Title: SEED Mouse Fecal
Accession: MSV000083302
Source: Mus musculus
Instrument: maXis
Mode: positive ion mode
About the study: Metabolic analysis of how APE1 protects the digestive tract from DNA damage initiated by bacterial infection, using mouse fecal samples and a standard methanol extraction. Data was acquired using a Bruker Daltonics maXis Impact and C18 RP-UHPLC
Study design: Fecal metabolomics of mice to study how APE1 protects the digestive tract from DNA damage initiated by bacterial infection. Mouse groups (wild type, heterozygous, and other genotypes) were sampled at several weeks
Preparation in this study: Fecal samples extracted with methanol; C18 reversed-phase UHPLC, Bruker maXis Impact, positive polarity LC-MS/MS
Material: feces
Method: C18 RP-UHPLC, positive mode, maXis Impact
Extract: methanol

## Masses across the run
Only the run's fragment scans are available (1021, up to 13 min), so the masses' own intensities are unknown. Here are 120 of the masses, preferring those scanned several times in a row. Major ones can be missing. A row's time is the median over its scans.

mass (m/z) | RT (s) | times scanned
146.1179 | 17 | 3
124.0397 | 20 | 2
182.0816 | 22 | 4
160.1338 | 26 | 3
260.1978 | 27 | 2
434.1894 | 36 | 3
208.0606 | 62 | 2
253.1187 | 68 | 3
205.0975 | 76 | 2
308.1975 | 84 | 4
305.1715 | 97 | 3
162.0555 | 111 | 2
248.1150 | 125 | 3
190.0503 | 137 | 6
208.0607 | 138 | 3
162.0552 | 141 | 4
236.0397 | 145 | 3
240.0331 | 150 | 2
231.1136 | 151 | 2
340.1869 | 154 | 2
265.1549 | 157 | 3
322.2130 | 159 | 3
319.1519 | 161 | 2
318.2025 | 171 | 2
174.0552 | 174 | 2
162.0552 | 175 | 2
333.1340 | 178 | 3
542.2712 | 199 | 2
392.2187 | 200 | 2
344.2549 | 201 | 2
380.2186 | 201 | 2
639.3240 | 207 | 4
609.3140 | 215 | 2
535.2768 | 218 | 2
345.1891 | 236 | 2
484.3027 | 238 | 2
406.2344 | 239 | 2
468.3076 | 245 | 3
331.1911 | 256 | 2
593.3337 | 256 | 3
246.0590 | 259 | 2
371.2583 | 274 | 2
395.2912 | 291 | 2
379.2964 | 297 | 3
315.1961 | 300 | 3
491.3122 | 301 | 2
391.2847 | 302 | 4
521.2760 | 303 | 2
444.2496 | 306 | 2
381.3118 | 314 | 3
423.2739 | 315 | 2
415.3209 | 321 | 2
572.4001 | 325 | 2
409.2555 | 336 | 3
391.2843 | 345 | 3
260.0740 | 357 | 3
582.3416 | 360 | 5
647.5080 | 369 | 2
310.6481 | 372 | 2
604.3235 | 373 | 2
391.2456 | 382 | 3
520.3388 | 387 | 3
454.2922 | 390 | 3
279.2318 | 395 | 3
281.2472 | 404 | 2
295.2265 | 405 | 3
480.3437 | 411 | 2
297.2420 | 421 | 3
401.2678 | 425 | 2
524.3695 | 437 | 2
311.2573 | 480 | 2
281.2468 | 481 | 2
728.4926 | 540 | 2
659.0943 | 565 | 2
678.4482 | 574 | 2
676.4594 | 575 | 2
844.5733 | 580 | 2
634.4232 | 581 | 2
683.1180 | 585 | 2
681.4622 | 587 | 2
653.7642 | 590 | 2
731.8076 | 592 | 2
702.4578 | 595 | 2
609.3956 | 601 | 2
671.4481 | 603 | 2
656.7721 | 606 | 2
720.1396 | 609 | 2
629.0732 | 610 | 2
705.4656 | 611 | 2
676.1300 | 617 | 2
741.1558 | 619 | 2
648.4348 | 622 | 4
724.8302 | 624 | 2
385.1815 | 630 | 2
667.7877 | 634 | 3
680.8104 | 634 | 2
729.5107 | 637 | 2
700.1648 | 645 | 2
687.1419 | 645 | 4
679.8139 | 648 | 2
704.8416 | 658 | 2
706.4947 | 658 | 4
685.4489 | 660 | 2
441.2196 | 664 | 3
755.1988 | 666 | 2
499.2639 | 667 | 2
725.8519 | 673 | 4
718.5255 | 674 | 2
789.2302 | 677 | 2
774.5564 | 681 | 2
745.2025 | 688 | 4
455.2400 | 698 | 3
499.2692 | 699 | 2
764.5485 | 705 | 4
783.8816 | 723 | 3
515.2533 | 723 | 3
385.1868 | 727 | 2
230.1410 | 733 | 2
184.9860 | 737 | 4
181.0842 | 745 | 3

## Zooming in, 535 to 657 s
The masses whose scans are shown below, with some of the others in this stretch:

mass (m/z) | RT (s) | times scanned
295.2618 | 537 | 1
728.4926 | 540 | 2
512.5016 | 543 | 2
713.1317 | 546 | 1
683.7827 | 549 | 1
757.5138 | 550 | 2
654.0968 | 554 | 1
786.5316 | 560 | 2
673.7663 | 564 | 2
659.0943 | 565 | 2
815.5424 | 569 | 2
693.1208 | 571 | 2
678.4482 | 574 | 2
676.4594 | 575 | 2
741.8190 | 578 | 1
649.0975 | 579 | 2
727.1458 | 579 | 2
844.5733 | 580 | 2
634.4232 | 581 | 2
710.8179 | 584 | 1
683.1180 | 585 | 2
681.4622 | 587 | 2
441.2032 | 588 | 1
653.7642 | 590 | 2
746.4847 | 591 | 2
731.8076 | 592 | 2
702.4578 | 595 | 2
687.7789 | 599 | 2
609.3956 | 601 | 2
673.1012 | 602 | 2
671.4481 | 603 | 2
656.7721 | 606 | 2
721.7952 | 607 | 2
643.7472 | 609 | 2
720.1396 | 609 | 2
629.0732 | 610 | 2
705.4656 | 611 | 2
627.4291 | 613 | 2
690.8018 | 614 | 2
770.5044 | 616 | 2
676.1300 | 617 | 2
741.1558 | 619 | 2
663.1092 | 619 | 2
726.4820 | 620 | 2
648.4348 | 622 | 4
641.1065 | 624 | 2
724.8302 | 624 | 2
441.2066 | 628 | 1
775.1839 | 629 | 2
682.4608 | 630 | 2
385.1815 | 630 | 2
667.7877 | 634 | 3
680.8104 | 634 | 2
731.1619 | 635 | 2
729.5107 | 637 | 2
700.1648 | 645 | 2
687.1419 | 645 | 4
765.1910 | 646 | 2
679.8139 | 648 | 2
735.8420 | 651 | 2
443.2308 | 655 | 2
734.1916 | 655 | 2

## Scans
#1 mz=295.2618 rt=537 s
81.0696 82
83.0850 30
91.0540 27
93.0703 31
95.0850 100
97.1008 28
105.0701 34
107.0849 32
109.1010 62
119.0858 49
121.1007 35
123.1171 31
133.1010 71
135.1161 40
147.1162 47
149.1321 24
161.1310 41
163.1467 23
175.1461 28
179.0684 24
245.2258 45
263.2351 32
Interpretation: Ion formula C19H35O2+; adduct and structure open. Confidence 1.00.
Assigned peaks:
  m/z 81.0696 C6H9+
  m/z 83.0850 C6H11+
  m/z 91.0540 C7H7+
  m/z 93.0703 C7H9+
  m/z 95.0850 C7H11+
  m/z 97.1008 C7H13+ (C12H22O2 lost)
  m/z 105.0701 C8H9+
  m/z 107.0849 C8H11+ (C11H24O2 lost)
  m/z 109.1010 C8H13+ (C11H22O2 lost)
  m/z 119.0858 C9H11+
  m/z 121.1007 C9H13+ (C10H22O2 lost)
  m/z 123.1171 C9H15+ (C10H20O2 lost)
  m/z 133.1010 C10H13+
  m/z 135.1161 C10H15+ (C9H20O2 lost)
  m/z 147.1162 C11H15+
  m/z 149.1321 C11H17+ (C8H18O2 lost)
  m/z 245.2258 C18H29+

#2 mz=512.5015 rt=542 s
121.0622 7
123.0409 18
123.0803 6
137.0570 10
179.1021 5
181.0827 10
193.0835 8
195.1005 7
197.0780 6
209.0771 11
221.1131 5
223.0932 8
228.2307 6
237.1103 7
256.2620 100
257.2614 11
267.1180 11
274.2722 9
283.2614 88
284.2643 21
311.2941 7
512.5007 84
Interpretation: Ion formula probably C32H66NO3+. A better scan would help confirm this. Confidence 0.76.
Assigned peaks:
  m/z 123.0803 C8H11O+
  m/z 228.2307 C14H30NO+
  m/z 256.2620 C16H34NO+
  m/z 274.2722 C16H36NO2+
  m/z 283.2614 C18H35O2+
  m/z 311.2941 C20H39O2+
  m/z 512.5007 C32H66NO3+ (precursor)

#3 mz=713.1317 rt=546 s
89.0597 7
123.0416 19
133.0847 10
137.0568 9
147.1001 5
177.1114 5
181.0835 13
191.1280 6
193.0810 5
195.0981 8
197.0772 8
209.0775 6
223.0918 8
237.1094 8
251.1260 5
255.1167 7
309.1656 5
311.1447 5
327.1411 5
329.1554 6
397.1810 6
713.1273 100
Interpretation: Fragments with one fitting formula: 89.0597 C4H9O2+. Commonly read as 89.0597 (polyethylene glycol unit), though other structures fit. Formula: undetermined. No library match.

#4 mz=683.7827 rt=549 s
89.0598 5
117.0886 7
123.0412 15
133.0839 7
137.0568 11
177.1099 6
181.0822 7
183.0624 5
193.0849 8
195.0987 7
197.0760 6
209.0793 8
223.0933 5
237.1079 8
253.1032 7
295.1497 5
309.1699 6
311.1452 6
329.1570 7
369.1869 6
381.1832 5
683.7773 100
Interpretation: Fragments with one fitting formula: 89.0598 C4H9O2+. Commonly read as 89.0598 (polyethylene glycol unit), though other structures fit. Formula: undetermined. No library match.

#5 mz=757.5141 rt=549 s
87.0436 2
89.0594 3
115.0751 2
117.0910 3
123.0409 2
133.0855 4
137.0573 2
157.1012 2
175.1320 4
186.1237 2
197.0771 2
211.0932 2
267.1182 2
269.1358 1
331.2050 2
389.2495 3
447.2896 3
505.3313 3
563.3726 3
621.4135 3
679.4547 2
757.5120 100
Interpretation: Fragments with one fitting formula: 157.1012 C12H13+, 89.0594 C4H9O2+, 87.0436 C4H7O2+. Commonly read as 89.0594 (polyethylene glycol unit), though other structures fit. Formula: undetermined. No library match.

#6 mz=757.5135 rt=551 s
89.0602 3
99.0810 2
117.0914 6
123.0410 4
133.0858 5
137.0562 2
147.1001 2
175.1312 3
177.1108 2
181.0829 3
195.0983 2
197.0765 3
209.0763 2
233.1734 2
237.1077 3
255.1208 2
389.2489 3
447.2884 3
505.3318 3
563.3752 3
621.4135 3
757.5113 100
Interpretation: Fragments with one fitting formula: 89.0602 C4H9O2+. Commonly read as 89.0602 (polyethylene glycol unit), though other structures fit. Formula: undetermined. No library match.

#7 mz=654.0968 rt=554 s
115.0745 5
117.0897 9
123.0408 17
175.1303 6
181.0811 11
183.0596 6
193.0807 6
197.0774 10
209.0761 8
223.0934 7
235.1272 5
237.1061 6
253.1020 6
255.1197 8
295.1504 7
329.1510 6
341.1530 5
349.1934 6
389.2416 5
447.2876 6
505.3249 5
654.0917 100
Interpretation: Formula: undetermined. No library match.

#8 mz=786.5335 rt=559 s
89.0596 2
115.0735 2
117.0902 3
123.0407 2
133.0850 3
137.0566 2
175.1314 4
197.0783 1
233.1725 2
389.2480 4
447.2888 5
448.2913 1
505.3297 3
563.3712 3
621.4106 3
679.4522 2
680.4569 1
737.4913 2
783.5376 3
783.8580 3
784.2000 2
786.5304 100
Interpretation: Fragments with one fitting formula: 89.0596 C4H9O2+. Commonly read as 89.0596 (polyethylene glycol unit), though other structures fit. Formula: undetermined. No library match.

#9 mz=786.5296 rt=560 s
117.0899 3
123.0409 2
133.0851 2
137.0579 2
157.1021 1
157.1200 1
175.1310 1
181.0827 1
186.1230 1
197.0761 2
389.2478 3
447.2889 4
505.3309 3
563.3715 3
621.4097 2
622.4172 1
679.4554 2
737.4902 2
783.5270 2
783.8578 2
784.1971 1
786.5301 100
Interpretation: Fragments with one fitting formula: 157.1021 C12H13+. Formula: undetermined. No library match.

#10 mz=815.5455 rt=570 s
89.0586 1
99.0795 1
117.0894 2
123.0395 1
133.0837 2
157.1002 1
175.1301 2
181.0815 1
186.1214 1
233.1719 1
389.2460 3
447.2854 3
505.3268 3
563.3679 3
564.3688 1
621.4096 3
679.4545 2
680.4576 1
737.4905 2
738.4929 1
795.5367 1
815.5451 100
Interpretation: Neutral losses: HF to 795.5367. Fragments with one fitting formula: 89.0586 C4H9O2+. Commonly read as 89.0586 (polyethylene glycol unit), though other structures fit. Formula: undetermined. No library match.

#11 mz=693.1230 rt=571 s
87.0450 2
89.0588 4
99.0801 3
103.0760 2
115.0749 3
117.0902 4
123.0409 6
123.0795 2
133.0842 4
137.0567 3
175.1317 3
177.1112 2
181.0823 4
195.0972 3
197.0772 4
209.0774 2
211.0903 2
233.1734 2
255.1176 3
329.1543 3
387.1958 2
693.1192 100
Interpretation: Fragments with one fitting formula: 89.0588 C4H9O2+, 87.0450 C4H7O2+. Commonly read as 89.0588 (polyethylene glycol unit), though other structures fit. Formula: undetermined. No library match.

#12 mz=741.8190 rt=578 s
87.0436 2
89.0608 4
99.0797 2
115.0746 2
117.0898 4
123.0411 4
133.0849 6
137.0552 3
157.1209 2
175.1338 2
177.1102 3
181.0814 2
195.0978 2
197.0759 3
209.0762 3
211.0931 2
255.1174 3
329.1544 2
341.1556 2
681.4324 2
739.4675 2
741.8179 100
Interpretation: Fragments with one fitting formula: 89.0608 C4H9O2+, 87.0436 C4H7O2+. Commonly read as 89.0608 (polyethylene glycol unit), though other structures fit. Formula: undetermined. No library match.

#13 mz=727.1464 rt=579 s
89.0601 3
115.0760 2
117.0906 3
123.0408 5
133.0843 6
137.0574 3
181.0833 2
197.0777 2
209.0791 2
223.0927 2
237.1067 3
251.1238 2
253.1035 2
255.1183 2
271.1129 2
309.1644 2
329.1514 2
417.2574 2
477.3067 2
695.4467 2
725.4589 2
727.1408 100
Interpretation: Fragments with one fitting formula: 89.0601 C4H9O2+. Commonly read as 89.0601 (polyethylene glycol unit), though other structures fit. Formula: undetermined. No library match.

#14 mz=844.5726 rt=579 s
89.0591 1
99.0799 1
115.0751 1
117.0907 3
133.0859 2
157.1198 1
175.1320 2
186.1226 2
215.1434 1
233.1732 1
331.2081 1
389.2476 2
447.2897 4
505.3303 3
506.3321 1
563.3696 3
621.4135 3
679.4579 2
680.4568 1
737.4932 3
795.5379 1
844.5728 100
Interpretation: Fragments with one fitting formula: 89.0591 C4H9O2+. Commonly read as 89.0591 (polyethylene glycol unit), though other structures fit. Formula: undetermined. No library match.

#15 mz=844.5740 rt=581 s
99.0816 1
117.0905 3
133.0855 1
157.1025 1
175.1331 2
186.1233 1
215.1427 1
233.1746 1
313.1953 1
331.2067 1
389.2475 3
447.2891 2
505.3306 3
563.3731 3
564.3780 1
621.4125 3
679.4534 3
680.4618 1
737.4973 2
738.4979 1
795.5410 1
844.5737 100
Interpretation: Fragments with one fitting formula: 157.1025 C12H13+, 99.0816 C6H11O+. Formula: undetermined. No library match.

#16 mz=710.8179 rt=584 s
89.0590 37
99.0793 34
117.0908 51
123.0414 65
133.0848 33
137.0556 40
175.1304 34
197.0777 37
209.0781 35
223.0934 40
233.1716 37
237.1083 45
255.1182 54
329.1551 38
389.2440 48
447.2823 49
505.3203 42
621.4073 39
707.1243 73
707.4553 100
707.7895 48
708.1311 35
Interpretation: Fragments with one fitting formula: 89.0590 C4H9O2+. Commonly read as 89.0590 (polyethylene glycol unit), though other structures fit. Formula: undetermined. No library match.

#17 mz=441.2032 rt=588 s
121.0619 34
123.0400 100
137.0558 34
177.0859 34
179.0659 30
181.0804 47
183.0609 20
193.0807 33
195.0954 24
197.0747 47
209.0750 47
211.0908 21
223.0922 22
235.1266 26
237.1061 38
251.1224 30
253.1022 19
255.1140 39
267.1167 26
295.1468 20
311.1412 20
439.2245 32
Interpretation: Neutral losses: C6H10O4 to 295.1468. Formula: undetermined. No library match.

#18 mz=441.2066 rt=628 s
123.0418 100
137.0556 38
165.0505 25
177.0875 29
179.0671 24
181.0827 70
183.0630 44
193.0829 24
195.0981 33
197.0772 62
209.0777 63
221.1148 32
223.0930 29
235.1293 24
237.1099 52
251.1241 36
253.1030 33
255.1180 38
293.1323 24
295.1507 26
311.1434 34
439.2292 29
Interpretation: Likely formula C20H34O9 ([M+Na]+, ion C20H34NaO9+). A better scan would help confirm this. Confidence 0.76.
Assigned peaks:
  m/z 123.0418 C5H8NaO2+
  m/z 177.0875 C9H14NaO2+
  m/z 179.0671 C8H12NaO3+
  m/z 181.0827 C8H14NaO3+
  m/z 183.0630 C7H12NaO4+
  m/z 193.0829 C9H14NaO3+
  m/z 195.0981 C9H16NaO3+
  m/z 197.0772 C8H14NaO4+
  m/z 209.0777 C9H14NaO4+
  m/z 221.1148 C11H18NaO3+
  m/z 223.0930 C10H16NaO4+
  m/z 235.1293 C12H20NaO3+
  m/z 237.1099 C11H18NaO4+
  m/z 251.1241 C12H20NaO4+ (C8H14O5 lost)
  m/z 253.1030 C11H18NaO5+ (C9H16O4 lost)
  m/z 295.1507 C14H24NaO5+ (C6H10O4 lost)

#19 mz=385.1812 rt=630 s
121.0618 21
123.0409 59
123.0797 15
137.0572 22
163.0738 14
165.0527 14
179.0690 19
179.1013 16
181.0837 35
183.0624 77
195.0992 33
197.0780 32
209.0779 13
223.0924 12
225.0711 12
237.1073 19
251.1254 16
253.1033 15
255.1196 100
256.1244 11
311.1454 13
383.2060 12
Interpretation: Ion formula probably C17H30NaO8+. Confidence 0.60.
Assigned peaks:
  m/z 121.0618 C6H10NaO+
  m/z 123.0409 C5H8NaO2+
  m/z 123.0797 C8H11O+
  m/z 137.0572 C6H10NaO2+
  m/z 163.0738 C8H12NaO2+
  m/z 165.0527 C7H10NaO3+
  m/z 179.0690 C8H12NaO3+
  m/z 181.0837 C8H14NaO3+
  m/z 183.0624 C7H12NaO4+
  m/z 195.0992 C9H16NaO3+ (C8H14O5 lost)
  m/z 197.0780 C8H14NaO4+ (C9H16O4 lost)
  m/z 209.0779 C9H14NaO4+ (C8H16O4 lost)
  m/z 251.1254 C12H20NaO4+ (C5H10O4 lost)
  m/z 253.1033 C11H18NaO5+ (C6H12O3 lost)
  m/z 255.1196 C11H20NaO5+ (C6H10O3 lost)
  m/z 311.1454 C14H24NaO6+ (C3H6O2 lost)

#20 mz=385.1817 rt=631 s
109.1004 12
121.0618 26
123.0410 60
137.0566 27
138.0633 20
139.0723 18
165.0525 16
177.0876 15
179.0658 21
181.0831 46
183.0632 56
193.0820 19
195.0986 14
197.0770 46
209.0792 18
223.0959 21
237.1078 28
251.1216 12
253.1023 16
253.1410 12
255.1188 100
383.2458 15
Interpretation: Ion formula probably C17H30NaO8+. Confidence 0.60.
Assigned peaks:
  m/z 109.1004 C8H13+
  m/z 121.0618 C6H10NaO+
  m/z 123.0410 C5H8NaO2+
  m/z 137.0566 C6H10NaO2+
  m/z 139.0723 C6H12NaO2+
  m/z 165.0525 C7H10NaO3+
  m/z 177.0876 C9H14NaO2+
  m/z 181.0831 C8H14NaO3+
  m/z 183.0632 C7H12NaO4+
  m/z 195.0986 C9H16NaO3+ (C8H14O5 lost)
  m/z 209.0792 C9H14NaO4+ (C8H16O4 lost)
  m/z 223.0959 C10H16NaO4+ (C7H14O4 lost)
  m/z 253.1410 C12H22NaO4+ (C5H8O4 lost)
  m/z 255.1188 C11H20NaO5+ (C6H10O3 lost)

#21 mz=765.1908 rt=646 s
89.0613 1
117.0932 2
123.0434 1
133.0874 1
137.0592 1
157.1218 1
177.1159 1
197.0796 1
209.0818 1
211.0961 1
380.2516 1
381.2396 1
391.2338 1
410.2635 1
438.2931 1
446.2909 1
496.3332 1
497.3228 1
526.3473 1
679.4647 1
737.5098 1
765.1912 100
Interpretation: Ion formula probably C32H38NaO20+. A better scan would help confirm this.

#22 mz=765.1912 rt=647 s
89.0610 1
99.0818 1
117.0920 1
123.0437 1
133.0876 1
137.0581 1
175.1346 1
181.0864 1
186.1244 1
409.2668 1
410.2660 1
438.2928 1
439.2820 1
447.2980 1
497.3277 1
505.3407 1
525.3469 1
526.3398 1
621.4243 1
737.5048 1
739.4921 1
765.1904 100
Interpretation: Ion formula probably C32H38NaO20+. A better scan would help confirm this.

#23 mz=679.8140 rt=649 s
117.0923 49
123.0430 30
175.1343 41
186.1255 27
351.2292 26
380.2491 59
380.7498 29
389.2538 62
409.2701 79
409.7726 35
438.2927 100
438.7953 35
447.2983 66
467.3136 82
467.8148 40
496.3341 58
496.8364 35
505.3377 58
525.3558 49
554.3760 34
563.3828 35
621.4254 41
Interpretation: Fragments with one fitting formula: 117.0923 C6H13O2+. Formula: undetermined. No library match.

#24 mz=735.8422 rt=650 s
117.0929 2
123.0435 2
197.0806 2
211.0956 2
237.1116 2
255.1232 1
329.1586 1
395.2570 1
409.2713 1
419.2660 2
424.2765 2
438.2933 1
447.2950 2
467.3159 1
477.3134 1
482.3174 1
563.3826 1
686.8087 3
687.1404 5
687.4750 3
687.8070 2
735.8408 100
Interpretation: Formula: undetermined. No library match.

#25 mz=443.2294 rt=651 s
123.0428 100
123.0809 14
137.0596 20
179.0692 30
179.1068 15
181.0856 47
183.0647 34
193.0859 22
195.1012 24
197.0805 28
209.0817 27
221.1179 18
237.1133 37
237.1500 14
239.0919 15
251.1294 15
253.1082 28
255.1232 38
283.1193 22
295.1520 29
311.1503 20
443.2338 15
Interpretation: Tentative formulas, best first: C23H31N4O5+ 0.13. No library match.

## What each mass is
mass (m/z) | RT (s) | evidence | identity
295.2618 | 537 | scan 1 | C19H35O2+
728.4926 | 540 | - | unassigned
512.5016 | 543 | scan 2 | tentatively C32H66NO3+
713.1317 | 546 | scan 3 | unassigned
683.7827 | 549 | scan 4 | unassigned
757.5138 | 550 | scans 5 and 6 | unassigned
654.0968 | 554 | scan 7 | unassigned
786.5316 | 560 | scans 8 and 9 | unassigned
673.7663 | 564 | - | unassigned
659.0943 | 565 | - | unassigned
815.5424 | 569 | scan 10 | unassigned
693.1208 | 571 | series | likely an ethoxylated polymer, one of a series 44.026 Da apart in neutral mass
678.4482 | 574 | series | likely an ethoxylated polymer, one of a series 44.026 Da apart in neutral mass
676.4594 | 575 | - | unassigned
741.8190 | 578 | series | likely an ethoxylated polymer, one of a series 44.026 Da apart in neutral mass
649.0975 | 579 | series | likely an ethoxylated polymer, one of a series 44.026 Da apart in neutral mass
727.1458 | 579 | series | likely an ethoxylated polymer, one of a series 44.026 Da apart in neutral mass
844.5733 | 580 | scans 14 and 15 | unassigned
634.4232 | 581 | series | likely an ethoxylated polymer, one of a series 44.026 Da apart in neutral mass
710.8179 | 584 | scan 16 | unassigned
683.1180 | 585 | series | likely an ethoxylated polymer, one of a series 44.026 Da apart in neutral mass
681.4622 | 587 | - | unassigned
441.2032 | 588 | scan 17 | unassigned
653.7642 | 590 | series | likely an ethoxylated polymer, one of a series 44.026 Da apart in neutral mass
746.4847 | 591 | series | likely an ethoxylated polymer, one of a series 44.026 Da apart in neutral mass
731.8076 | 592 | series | likely an ethoxylated polymer, one of a series 44.026 Da apart in neutral mass
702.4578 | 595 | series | likely an ethoxylated polymer, one of a series 44.026 Da apart in neutral mass
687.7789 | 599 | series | likely an ethoxylated polymer, one of a series 44.026 Da apart in neutral mass
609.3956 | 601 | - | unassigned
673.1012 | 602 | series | likely an ethoxylated polymer, one of a series 44.026 Da apart in neutral mass
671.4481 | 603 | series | likely an ethoxylated polymer, one of a series 44.026 Da apart in neutral mass
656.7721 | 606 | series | likely an ethoxylated polymer, one of a series 44.026 Da apart in neutral mass
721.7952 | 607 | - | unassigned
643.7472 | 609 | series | likely an ethoxylated polymer, one of a series 44.026 Da apart in neutral mass
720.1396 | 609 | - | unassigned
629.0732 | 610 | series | likely an ethoxylated polymer, one of a series 44.026 Da apart in neutral mass
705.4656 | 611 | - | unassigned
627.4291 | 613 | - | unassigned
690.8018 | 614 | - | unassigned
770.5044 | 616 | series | likely an ethoxylated polymer, one of a series 44.026 Da apart in neutral mass
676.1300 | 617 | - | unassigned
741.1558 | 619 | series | likely an ethoxylated polymer, one of a series 44.026 Da apart in neutral mass
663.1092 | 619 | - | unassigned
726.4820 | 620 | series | likely an ethoxylated polymer, one of a series 44.026 Da apart in neutral mass
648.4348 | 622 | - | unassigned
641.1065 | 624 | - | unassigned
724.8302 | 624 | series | likely an ethoxylated polymer, one of a series 44.026 Da apart in neutral mass
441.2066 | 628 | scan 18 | probably C20H34O9 [M+Na]+
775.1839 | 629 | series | likely an ethoxylated polymer, one of a series 44.026 Da apart in neutral mass
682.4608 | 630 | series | likely an ethoxylated polymer, one of a series 44.026 Da apart in neutral mass
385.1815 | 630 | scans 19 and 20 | tentatively C17H30NaO8+
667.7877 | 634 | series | likely an ethoxylated polymer, one of a series 44.026 Da apart in neutral mass
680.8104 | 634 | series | likely an ethoxylated polymer, one of a series 44.026 Da apart in neutral mass
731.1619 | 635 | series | likely an ethoxylated polymer, one of a series 44.026 Da apart in neutral mass
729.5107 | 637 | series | likely an ethoxylated polymer, one of a series 44.026 Da apart in neutral mass
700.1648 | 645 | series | likely an ethoxylated polymer, one of a series 44.026 Da apart in neutral mass
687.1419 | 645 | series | likely an ethoxylated polymer, one of a series 44.026 Da apart in neutral mass
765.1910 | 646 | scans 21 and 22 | tentatively C32H38NaO20+, in a PEG-type series, so probably a contaminant
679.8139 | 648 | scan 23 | unassigned
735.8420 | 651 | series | likely an ethoxylated polymer, one of a series 44.026 Da apart in neutral mass
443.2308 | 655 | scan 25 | unassigned
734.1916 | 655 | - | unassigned